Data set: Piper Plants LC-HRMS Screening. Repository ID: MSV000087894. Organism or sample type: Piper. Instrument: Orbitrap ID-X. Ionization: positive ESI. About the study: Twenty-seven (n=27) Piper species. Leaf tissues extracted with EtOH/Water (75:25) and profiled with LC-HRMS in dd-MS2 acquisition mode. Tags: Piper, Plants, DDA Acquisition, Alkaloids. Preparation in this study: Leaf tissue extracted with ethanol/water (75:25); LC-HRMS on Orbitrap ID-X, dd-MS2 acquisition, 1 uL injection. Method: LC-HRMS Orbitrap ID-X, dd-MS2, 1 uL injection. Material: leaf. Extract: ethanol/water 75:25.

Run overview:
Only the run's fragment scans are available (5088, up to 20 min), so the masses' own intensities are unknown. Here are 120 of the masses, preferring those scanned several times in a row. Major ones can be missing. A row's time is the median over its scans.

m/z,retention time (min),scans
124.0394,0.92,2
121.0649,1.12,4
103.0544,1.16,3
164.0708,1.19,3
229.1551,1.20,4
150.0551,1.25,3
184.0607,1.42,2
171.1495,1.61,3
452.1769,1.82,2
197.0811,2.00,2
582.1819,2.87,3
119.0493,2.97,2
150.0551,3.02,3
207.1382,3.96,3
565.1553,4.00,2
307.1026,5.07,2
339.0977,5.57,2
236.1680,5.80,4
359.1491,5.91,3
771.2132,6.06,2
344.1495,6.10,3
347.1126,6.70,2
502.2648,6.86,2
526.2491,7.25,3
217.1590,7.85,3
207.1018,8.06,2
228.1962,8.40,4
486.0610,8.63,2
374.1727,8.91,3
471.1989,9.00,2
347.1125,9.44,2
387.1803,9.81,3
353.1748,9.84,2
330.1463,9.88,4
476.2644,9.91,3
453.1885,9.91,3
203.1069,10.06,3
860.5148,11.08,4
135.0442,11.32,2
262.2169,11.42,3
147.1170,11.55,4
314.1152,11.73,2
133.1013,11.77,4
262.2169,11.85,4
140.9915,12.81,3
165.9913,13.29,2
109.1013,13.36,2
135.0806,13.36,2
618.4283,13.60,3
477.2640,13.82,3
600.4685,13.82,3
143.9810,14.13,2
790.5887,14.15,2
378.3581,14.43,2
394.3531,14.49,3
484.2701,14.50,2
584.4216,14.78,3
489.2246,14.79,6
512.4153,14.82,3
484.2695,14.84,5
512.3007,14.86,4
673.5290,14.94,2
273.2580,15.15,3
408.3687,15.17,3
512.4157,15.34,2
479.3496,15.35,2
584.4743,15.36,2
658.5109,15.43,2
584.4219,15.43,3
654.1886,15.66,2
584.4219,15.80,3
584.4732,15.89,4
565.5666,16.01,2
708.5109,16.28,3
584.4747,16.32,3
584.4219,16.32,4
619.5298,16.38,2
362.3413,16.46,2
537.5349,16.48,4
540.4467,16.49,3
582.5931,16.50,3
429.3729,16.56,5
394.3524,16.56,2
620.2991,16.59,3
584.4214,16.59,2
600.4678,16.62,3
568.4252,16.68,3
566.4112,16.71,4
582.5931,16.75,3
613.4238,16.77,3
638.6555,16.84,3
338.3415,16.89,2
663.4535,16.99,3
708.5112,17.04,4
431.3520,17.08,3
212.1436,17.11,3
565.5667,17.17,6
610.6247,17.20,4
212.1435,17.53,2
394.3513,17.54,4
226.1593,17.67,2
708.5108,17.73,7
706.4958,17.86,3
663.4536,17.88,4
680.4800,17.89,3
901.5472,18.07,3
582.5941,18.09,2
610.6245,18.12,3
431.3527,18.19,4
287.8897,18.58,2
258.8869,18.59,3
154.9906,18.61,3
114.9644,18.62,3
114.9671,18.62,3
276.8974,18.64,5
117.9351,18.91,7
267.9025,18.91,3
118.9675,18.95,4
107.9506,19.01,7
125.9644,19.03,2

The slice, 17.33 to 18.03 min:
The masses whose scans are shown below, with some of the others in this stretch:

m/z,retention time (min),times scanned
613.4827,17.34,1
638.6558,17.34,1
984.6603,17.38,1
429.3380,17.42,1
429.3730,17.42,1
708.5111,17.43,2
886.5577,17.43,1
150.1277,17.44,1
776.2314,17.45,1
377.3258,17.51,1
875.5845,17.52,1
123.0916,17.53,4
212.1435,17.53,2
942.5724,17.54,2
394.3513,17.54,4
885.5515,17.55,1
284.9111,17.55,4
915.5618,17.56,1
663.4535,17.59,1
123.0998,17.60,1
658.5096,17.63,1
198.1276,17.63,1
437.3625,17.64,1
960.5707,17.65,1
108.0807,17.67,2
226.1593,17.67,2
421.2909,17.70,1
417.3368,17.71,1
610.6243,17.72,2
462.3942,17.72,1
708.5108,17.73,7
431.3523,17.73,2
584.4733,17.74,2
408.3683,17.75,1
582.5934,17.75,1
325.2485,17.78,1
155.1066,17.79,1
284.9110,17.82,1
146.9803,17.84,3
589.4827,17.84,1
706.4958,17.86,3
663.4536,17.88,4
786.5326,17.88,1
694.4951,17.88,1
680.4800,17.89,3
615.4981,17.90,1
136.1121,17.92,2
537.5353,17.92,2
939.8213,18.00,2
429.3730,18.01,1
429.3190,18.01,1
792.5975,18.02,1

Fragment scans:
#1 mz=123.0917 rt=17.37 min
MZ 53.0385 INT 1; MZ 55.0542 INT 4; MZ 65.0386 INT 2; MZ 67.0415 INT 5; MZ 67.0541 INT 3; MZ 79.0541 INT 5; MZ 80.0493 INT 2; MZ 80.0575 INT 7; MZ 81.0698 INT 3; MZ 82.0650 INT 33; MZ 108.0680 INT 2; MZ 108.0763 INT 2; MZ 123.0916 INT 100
Tentative formulas, best first: C7H11N2+ 0.84. If right, neutral C7H10N2, [M+H]+. Assuming C7H11N2+: assigned ions: 82.0650 C5H8N+, 81.0698 C6H9+, 80.0493 C5H6N+, 79.0541 C6H7+, 67.0541 C5H7+, 65.0386 C5H5+, 55.0542 C4H7+, 53.0385 C4H5+. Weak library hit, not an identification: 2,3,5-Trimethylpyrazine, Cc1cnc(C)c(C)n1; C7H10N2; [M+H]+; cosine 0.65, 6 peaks.

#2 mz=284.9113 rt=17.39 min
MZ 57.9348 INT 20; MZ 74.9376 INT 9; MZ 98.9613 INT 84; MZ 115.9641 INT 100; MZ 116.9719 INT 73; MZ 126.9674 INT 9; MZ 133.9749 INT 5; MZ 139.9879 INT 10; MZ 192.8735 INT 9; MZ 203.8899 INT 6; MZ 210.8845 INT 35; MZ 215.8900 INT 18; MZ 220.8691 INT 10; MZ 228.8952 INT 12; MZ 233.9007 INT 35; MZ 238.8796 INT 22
Reads as inorganic or metal-containing ion. Estimated probability 0.80.

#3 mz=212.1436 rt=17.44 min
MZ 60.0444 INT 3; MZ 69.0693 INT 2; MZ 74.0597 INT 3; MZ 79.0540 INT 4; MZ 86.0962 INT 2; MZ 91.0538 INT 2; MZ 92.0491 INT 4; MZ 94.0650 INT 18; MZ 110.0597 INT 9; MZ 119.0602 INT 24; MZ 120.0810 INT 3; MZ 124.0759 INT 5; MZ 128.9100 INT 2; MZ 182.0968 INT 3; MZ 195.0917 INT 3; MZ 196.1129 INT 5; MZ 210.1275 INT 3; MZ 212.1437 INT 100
Tentative composition C15H18N+.

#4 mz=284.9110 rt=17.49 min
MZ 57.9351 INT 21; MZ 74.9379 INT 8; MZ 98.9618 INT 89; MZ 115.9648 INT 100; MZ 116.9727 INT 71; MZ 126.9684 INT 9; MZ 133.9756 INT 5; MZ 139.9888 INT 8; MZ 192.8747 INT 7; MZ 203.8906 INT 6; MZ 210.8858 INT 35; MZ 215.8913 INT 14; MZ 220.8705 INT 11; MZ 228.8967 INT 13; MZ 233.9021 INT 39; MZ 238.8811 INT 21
Reads as inorganic or metal-containing ion. Estimated probability 0.80.

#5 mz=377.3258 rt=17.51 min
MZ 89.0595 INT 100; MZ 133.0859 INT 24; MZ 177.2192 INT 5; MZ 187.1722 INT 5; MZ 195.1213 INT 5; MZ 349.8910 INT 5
Likely formula C21H44O5 ([M+H]+, ion C21H45O5+). Estimated probability 0.95. Likely class: Organooxygen compounds.
Chance of each structure for C21H44O5 [M+H]+:
- 2-[2-[2-(2-tridecoxyethoxy)ethoxy]ethoxy]ethanol, CCCCCCCCCCCCCOCCOCCOCCOCCO, p=0.28
- other, p=0.72

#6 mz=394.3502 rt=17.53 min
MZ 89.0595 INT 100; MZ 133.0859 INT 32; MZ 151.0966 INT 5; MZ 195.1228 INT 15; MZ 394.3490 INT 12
Comes out with scan 5, and together they fit one molecule, C21H44O5, as [M+H]+ there and [M+NH4]+ here. Without that clue: By mass alone: 151.0966 C6H15O4+, 133.0859 C6H13O3+, 89.0595 C4H9O2+. Often a marker: 133.0859 (polyethylene glycol unit), 89.0595 (polyethylene glycol unit); isomers are possible.

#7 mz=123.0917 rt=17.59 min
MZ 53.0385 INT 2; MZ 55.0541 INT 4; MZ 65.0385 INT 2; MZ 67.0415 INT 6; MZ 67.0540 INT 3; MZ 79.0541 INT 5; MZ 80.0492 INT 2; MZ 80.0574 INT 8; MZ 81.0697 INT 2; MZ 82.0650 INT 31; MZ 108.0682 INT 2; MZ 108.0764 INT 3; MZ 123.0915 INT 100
Tentative formulas, best first: C7H11N2+ 0.58. If right, neutral C7H10N2, [M+H]+. Assuming C7H11N2+: peaks explained: 82.0650 C5H8N+, 81.0697 C6H9+, 80.0492 C5H6N+, 79.0541 C6H7+, 67.0540 C5H7+, 65.0385 C5H5+, 55.0541 C4H7+, 53.0385 C4H5+. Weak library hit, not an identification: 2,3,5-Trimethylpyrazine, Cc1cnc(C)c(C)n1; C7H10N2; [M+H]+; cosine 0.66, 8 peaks.

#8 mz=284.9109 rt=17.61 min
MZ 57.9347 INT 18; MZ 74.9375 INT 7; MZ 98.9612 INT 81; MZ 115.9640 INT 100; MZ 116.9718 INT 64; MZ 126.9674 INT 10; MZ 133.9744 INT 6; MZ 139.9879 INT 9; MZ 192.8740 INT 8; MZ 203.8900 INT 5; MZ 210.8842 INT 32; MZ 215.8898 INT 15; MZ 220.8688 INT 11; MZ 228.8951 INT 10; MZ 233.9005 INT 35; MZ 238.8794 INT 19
Reads as inorganic or metal-containing ion. Estimated probability 0.80.

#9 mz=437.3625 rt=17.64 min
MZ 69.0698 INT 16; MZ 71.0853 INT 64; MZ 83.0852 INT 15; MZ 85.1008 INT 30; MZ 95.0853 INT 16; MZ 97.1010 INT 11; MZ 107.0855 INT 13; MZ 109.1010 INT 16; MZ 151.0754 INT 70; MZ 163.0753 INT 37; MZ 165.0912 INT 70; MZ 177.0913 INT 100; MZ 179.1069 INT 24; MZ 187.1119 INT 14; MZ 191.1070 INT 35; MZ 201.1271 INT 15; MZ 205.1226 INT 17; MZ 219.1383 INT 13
Tentative composition C27H49O4+. Estimated probability 0.61.
Fragment ions:
- 69.0698: C5H9+
- 71.0853: C5H11+
- 83.0852: C6H11+
- 85.1008: C6H13+
- 95.0853: C7H11+
- 97.1010: C7H13+
- 107.0855: C8H11+
- 109.1010: C8H13+
- 151.0754: C9H11O2+
- 163.0753: C10H11O2+
- 165.0912: C10H13O2+
- 177.0913: C11H13O2+
- 179.1069: C11H15O2+
- 187.1119: C13H15O+
- 191.1070: C12H15O2+
- 201.1271: C14H17O+
- 205.1226: C13H17O2+
- 219.1383: C14H19O2+

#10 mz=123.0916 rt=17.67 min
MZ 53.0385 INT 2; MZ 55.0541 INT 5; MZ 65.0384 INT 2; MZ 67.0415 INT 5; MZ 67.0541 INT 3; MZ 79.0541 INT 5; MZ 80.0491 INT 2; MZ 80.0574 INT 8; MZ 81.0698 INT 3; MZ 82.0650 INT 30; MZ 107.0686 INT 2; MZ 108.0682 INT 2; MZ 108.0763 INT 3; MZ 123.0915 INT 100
Tentative formulas, best first: C7H11N2+ 0.86. If right, neutral C7H10N2, [M+H]+. Assuming C7H11N2+: fragments: 82.0650 C5H8N+, 81.0698 C6H9+, 80.0491 C5H6N+, 79.0541 C6H7+, 67.0541 C5H7+, 65.0384 C5H5+, 55.0541 C4H7+, 53.0385 C4H5+. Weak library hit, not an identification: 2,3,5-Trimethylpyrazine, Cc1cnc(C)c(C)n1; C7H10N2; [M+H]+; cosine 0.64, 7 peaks.

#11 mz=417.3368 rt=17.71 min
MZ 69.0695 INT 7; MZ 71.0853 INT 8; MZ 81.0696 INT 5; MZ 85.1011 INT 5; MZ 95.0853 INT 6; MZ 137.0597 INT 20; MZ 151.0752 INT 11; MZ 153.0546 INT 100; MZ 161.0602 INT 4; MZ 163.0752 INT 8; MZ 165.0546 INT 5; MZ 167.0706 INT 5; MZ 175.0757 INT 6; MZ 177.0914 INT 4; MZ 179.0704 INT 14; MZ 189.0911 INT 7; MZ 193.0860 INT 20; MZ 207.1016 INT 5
Composition C27H45O3+; not identified further. Estimated probability 1.00.
Fragment ions:
- 69.0695: C5H9+
- 71.0853: C5H11+
- 81.0696: C6H9+
- 85.1011: C6H13+
- 95.0853: C7H11+
- 137.0597: C8H9O2+
- 151.0752: C9H11O2+
- 153.0546: C8H9O3+
- 161.0602: C10H9O2+
- 163.0752: C10H11O2+
- 165.0546: C9H9O3+
- 167.0706: C9H11O3+
- 175.0757: C11H11O2+
- 177.0914: C11H13O2+
- 179.0704: C10H11O3+
- 189.0911: C12H13O2+
- 193.0860: C11H13O3+
- 207.1016: C12H15O3+

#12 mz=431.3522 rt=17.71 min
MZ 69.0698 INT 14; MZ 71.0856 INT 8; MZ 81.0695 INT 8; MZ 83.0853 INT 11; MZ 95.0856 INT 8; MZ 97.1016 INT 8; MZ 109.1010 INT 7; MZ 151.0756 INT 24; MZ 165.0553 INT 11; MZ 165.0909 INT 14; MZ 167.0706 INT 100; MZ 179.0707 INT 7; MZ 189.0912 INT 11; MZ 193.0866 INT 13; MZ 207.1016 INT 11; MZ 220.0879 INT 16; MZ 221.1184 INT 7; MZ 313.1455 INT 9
Likely formula C28H46O3 ([M+H]+, ion C28H47O3+). Estimated probability 0.73.
Fragment ions:
- 69.0698: C5H9+
- 71.0856: C5H11+
- 81.0695: C6H9+
- 83.0853: C6H11+
- 95.0856: C7H11+
- 97.1016: C7H13+
- 109.1010: C8H13+
- 151.0756: C9H11O2+
- 165.0553: C9H9O3+
- 165.0909: C10H13O2+
- 167.0706: C9H11O3+
- 179.0707: C10H11O3+
- 189.0912: C12H13O2+
- 193.0866: C11H13O3+
- 207.1016: C12H15O3+
Chance of each structure for C28H46O3 [M+H]+:
- CC(=CCC1=C(O)C(C)=C(C)C(=O)C1=O)CCCC(C)CCCC(C)CCCC(C)C, p=0.25
- CC1=C(C)C2=C(CCC(C)(CCCC(C)CCCC(C)CCCC(C)C)O2)C(=O)C1=O, p=0.19
- 2-hexadecyl-2,7,8-trimethyl-3,4-dihydrochromene-5,6-dione, CCCCCCCCCCCCCCCCC1(C)CCC2=C(O1)C(C)=C(C)C(=O)C2=O, p=0.03
- other, p=0.53

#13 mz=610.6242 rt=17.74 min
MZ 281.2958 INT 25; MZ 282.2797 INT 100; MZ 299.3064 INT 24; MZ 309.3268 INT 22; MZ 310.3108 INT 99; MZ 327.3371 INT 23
Tentative formulas, best first: C38H80N3O2+ 0.76. If right, neutral C38H79N3O2, [M+H]+. Assuming C38H80N3O2+: fragment formulas: 327.3371 C20H43N2O+, 310.3108 C20H40NO+, 309.3268 C20H41N2+, 299.3064 C18H39N2O+, 282.2797 C18H36NO+, 281.2958 C18H37N2+.

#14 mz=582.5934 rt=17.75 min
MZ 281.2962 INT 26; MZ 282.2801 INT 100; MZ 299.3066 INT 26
Tentative composition C36H76N3O2+.

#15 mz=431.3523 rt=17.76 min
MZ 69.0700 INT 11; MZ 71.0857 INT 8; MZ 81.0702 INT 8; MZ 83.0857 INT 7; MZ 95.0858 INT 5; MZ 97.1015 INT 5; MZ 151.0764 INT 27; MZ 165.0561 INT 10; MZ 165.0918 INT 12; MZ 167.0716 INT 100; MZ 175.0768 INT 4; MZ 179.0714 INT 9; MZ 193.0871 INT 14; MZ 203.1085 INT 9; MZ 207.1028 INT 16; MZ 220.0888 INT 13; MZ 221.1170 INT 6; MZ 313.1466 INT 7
Tentative composition C28H47O3+. A better scan would help confirm this.

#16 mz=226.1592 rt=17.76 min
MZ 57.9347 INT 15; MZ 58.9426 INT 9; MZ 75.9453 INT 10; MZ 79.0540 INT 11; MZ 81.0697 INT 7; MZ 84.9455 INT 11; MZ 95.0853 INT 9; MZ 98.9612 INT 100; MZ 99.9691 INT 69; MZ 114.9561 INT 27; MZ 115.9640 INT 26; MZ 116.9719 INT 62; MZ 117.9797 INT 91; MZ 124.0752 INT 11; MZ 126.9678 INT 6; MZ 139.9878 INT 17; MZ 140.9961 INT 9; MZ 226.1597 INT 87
By mass alone: 95.0853 C7H11+, 81.0697 C6H9+, 79.0540 C6H7+.

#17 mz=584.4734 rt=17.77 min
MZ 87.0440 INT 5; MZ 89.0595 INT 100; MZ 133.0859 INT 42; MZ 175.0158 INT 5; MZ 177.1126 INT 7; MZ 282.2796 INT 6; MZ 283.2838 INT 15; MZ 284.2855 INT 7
[M+NH4]+ of C30H62O9; a weak lead is CCCCCCCCCCCCCCOCCOCCOCCOCCOCCOCCOCCOCCO or something close to it. Estimated probability 0.58.
Fragment ions:
- 87.0440: C4H7O2+
- 89.0595: C4H9O2+
- 133.0859: C6H13O3+
- 177.1126: C8H17O4+
- 282.2796: C18H36NO+

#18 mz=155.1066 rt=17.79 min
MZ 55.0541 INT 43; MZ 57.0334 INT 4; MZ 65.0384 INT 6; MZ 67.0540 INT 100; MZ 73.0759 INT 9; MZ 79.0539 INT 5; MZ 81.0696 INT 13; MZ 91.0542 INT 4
Likely formula C9H14O2 ([M+H]+, ion C9H15O2+). Estimated probability 0.84.
Fragment ions:
- 55.0541: C4H7+ loss of C5H8O2
- 57.0334: C3H5O+ loss of C6H10O
- 65.0384: C5H5+ loss of C4H10O2
- 67.0540: C5H7+ loss of C4H8O2
- 79.0539: C6H7+ loss of C3H8O2
- 81.0696: C6H9+ loss of C3H6O2
- 91.0542: C7H7+

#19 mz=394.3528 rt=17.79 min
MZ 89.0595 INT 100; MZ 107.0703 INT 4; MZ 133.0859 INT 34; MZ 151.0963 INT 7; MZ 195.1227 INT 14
This mass peaks at the same time as that of scan 5, and together they fit one molecule, C21H44O5, as [M+H]+ there and [M+NH4]+ here. That would make the ion C21H48NO5+.
Fragment ions:
- 107.0703: C4H11O3+
- 151.0963: C6H15O4+
- 195.1227: C8H19O5+ loss of C13H29N
Chance of each structure for C21H44O5 [M+NH4]+:
- 2-[2-[2-(2-tridecoxyethoxy)ethoxy]ethoxy]ethanol, CCCCCCCCCCCCCOCCOCCOCCOCCO, p=0.13
- 2-[2-[2-(2-tridecan-7-yloxyethoxy)ethoxy]ethoxy]ethanol, CCCCCCC(CCCCCC)OCCOCCOCCOCCO, p=0.06
- CCCCCCCCCCCC(C)OCCOCCOCCOCCO (in silico), p=0.04
- other, p=0.77

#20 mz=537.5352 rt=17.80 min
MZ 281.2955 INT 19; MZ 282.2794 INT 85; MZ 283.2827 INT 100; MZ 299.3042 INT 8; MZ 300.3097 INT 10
Composition C34H69N2O2+; not identified further. A better scan would help confirm this. Estimated probability 0.98.
Fragment ions:
- 281.2955: C18H37N2+
- 282.2794: C18H36NO+

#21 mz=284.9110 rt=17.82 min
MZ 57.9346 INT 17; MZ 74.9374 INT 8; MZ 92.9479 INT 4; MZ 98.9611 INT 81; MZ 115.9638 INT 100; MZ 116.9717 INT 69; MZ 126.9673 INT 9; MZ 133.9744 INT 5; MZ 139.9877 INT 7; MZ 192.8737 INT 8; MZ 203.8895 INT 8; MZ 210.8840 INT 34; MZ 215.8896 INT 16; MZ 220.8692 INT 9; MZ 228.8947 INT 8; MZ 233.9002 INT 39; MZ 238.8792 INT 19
Reads as inorganic or metal-containing ion. Estimated probability 0.80.

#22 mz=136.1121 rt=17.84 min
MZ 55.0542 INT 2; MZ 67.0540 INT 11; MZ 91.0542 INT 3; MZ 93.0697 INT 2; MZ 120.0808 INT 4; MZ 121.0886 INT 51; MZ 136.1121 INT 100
Composition C9H14N+; not identified further. Estimated probability 1.00.
Fragment ions:
- 55.0542: C4H7+ loss of C5H7N
- 67.0540: C5H7+ loss of C4H7N
- 91.0542: C7H7+ loss of C2H7N
- 93.0697: C7H9+ loss of C2H5N
- 120.0808: C8H10N+ loss of CH4
- 121.0886: C8H11N+•
- 136.1121: precursor

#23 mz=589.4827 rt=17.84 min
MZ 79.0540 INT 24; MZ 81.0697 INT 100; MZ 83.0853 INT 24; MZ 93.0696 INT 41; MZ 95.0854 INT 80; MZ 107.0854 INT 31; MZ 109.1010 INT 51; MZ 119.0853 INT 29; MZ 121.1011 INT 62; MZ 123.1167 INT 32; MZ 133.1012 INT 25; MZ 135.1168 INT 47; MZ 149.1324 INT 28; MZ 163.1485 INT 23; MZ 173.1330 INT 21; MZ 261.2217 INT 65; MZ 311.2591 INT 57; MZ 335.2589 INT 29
Composition C37H65O5+; not identified further. Estimated probability 0.95. Likely class: Glycerolipids.
Fragment ions:
- 79.0540: C6H7+
- 81.0697: C6H9+
- 83.0853: C6H11+
- 93.0696: C7H9+
- 95.0854: C7H11+
- 107.0854: C8H11+
- 109.1010: C8H13+
- 119.0853: C9H11+
- 121.1011: C9H13+
- 123.1167: C9H15+
- 133.1012: C10H13+
- 135.1168: C10H15+
- 149.1324: C11H17+
- 163.1485: C12H19+
- 173.1330: C13H17+
- 261.2217: C18H29O+
- 335.2589: C21H35O3+

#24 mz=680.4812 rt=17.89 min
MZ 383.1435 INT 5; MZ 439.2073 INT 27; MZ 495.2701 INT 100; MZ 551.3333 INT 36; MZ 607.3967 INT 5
Composition C42H67NO4P+; not identified further. Another ion of the same compound would help confirm this.

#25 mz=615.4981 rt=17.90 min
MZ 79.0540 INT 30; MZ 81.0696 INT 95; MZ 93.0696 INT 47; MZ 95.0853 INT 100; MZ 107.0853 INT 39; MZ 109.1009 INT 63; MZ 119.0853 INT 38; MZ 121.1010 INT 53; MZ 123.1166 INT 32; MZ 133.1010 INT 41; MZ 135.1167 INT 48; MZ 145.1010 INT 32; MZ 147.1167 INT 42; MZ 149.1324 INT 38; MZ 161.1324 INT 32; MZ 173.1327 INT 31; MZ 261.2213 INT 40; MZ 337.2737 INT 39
Likely formula C39H66O5 ([M+H]+, ion C39H67O5+). Estimated probability 0.94.
Fragment ions:
- 79.0540: C6H7+
- 81.0696: C6H9+
- 93.0696: C7H9+
- 95.0853: C7H11+
- 107.0853: C8H11+
- 109.1009: C8H13+
- 119.0853: C9H11+
- 121.1010: C9H13+
- 123.1166: C9H15+
- 133.1010: C10H13+
- 135.1167: C10H15+
- 145.1010: C11H13+
- 147.1167: C11H15+
- 149.1324: C11H17+
- 161.1324: C12H17+
- 173.1327: C13H17+
- 261.2213: C18H29O+
- 337.2737: C21H37O3+

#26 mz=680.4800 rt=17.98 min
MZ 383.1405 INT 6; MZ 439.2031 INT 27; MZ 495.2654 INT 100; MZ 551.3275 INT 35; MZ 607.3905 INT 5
[M+NH4]+ of C42H63O4P; a weak lead is Tris(2,4-di-tert-butylphenyl)phosphate, CC(C)(C)c1ccc(OP(=O)(Oc2ccc(C(C)(C)C)cc2C(C)(C)C)Oc2ccc(C(C)(C)C)cc2C(C)(C)C)c(C(C)(C)C)c1 or something close to it. Estimated probability 0.61.
Fragment ions:
- 383.1405: C22H24O4P+
- 439.2031: C26H32O4P+
- 495.2654: C30H40O4P+ loss of C12H27N
- 551.3275: C34H48O4P+ loss of C8H19N
- 607.3905: C38H56O4P+ loss of C4H11N
Chance of each structure for C42H63O4P [M+NH4]+:
- Tris(2,4-di-tert-butylphenyl)phosphate, CC(C)(C)c1ccc(OP(=O)(Oc2ccc(C(C)(C)C)cc2C(C)(C)C)Oc2ccc(C(C)(C)C)cc2C(C)(C)C)c(C(C)(C)C)c1, p=0.46
- tris(3,5-ditert-butylphenyl) phosphate, CC(C)(C)c1cc(OP(=O)(Oc2cc(C(C)(C)C)cc(C(C)(C)C)c2)Oc2cc(C(C)(C)C)cc(C(C)(C)C)c2)cc(C(C)(C)C)c1, p=0.03
- other, p=0.51

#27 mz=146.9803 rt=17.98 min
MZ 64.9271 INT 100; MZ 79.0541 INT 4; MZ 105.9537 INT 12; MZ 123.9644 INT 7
Reads as inorganic or metal-containing ion. A better scan would help confirm this. Estimated probability 0.78.

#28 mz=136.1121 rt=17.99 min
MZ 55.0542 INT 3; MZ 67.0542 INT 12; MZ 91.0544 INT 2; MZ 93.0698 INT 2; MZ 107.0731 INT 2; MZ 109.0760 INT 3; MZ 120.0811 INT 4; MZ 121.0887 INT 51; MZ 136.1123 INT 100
Composition C9H14N+; not identified further. Estimated probability 1.00.
Fragment ions:
- 55.0542: C4H7+ loss of C5H7N
- 67.0542: C5H7+ loss of C4H7N
- 91.0544: C7H7+ loss of C2H7N
- 93.0698: C7H9+ loss of C2H5N
- 120.0811: C8H10N+ loss of CH4
- 121.0887: C8H11N+•
- 136.1123: precursor

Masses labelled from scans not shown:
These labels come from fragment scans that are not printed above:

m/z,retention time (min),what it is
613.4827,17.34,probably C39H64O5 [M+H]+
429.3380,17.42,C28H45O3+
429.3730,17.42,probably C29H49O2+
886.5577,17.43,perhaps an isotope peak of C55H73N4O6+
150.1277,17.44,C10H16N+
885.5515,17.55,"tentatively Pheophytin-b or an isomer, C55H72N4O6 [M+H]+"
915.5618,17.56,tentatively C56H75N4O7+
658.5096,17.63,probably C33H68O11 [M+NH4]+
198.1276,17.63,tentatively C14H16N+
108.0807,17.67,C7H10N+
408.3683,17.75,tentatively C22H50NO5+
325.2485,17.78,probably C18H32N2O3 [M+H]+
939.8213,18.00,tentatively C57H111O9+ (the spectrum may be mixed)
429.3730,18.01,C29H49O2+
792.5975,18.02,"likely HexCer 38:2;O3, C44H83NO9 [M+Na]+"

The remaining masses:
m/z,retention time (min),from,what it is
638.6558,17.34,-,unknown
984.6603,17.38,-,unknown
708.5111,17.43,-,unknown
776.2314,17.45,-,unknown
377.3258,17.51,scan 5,probably C21H44O5 [M+H]+
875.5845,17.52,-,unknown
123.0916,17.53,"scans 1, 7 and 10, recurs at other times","unknown (perhaps background, or a peak's tail)"
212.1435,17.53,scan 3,tentatively C15H18N+
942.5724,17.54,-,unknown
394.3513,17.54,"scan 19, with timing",probably [M+NH4]+ of the molecule that gives 377.3258 (C21H44O5)
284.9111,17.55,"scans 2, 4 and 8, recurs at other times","probably an inorganic or metal-containing ion (perhaps background, or a peak's tail)"
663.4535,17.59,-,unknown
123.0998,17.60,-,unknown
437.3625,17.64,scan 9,tentatively C27H49O4+
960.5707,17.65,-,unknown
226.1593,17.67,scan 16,unknown
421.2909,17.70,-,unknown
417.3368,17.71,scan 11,C27H45O3+
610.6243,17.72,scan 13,unknown
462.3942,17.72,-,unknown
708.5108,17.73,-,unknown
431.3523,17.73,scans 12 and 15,probably C28H46O3 [M+H]+
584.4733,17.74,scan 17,"tentatively CCCCCCCCCCCCCCOCCOCCOCCOCCOCCOCCOCCOCCO or an isomer, C30H62O9 [M+NH4]+, usually a lab contaminant"
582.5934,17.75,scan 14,tentatively C36H76N3O2+
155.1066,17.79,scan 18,probably C9H14O2 [M+H]+
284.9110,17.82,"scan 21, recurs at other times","probably an inorganic or metal-containing ion (perhaps background, or a peak's tail)"
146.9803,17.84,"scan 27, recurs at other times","probably an inorganic or metal-containing ion (perhaps background, or a peak's tail)"
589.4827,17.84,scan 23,C37H65O5+
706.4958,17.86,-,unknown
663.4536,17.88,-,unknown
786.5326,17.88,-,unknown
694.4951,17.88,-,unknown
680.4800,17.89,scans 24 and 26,"tentatively Tris(2,4-di-tert-butylphenyl)phosphate or an isomer, C42H63O4P [M+NH4]+, usually a lab contaminant"
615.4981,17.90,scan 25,probably C39H66O5 [M+H]+
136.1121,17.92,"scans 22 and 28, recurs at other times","C9H14N+ (perhaps background, or a peak's tail)"
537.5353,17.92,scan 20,probably C34H69N2O2+
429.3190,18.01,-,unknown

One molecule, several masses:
- At 17.51 min, 2 masses probably come from one molecule, C21H44O5: 377.3258 [M+H]+ and 394.3513 [M+NH4]+.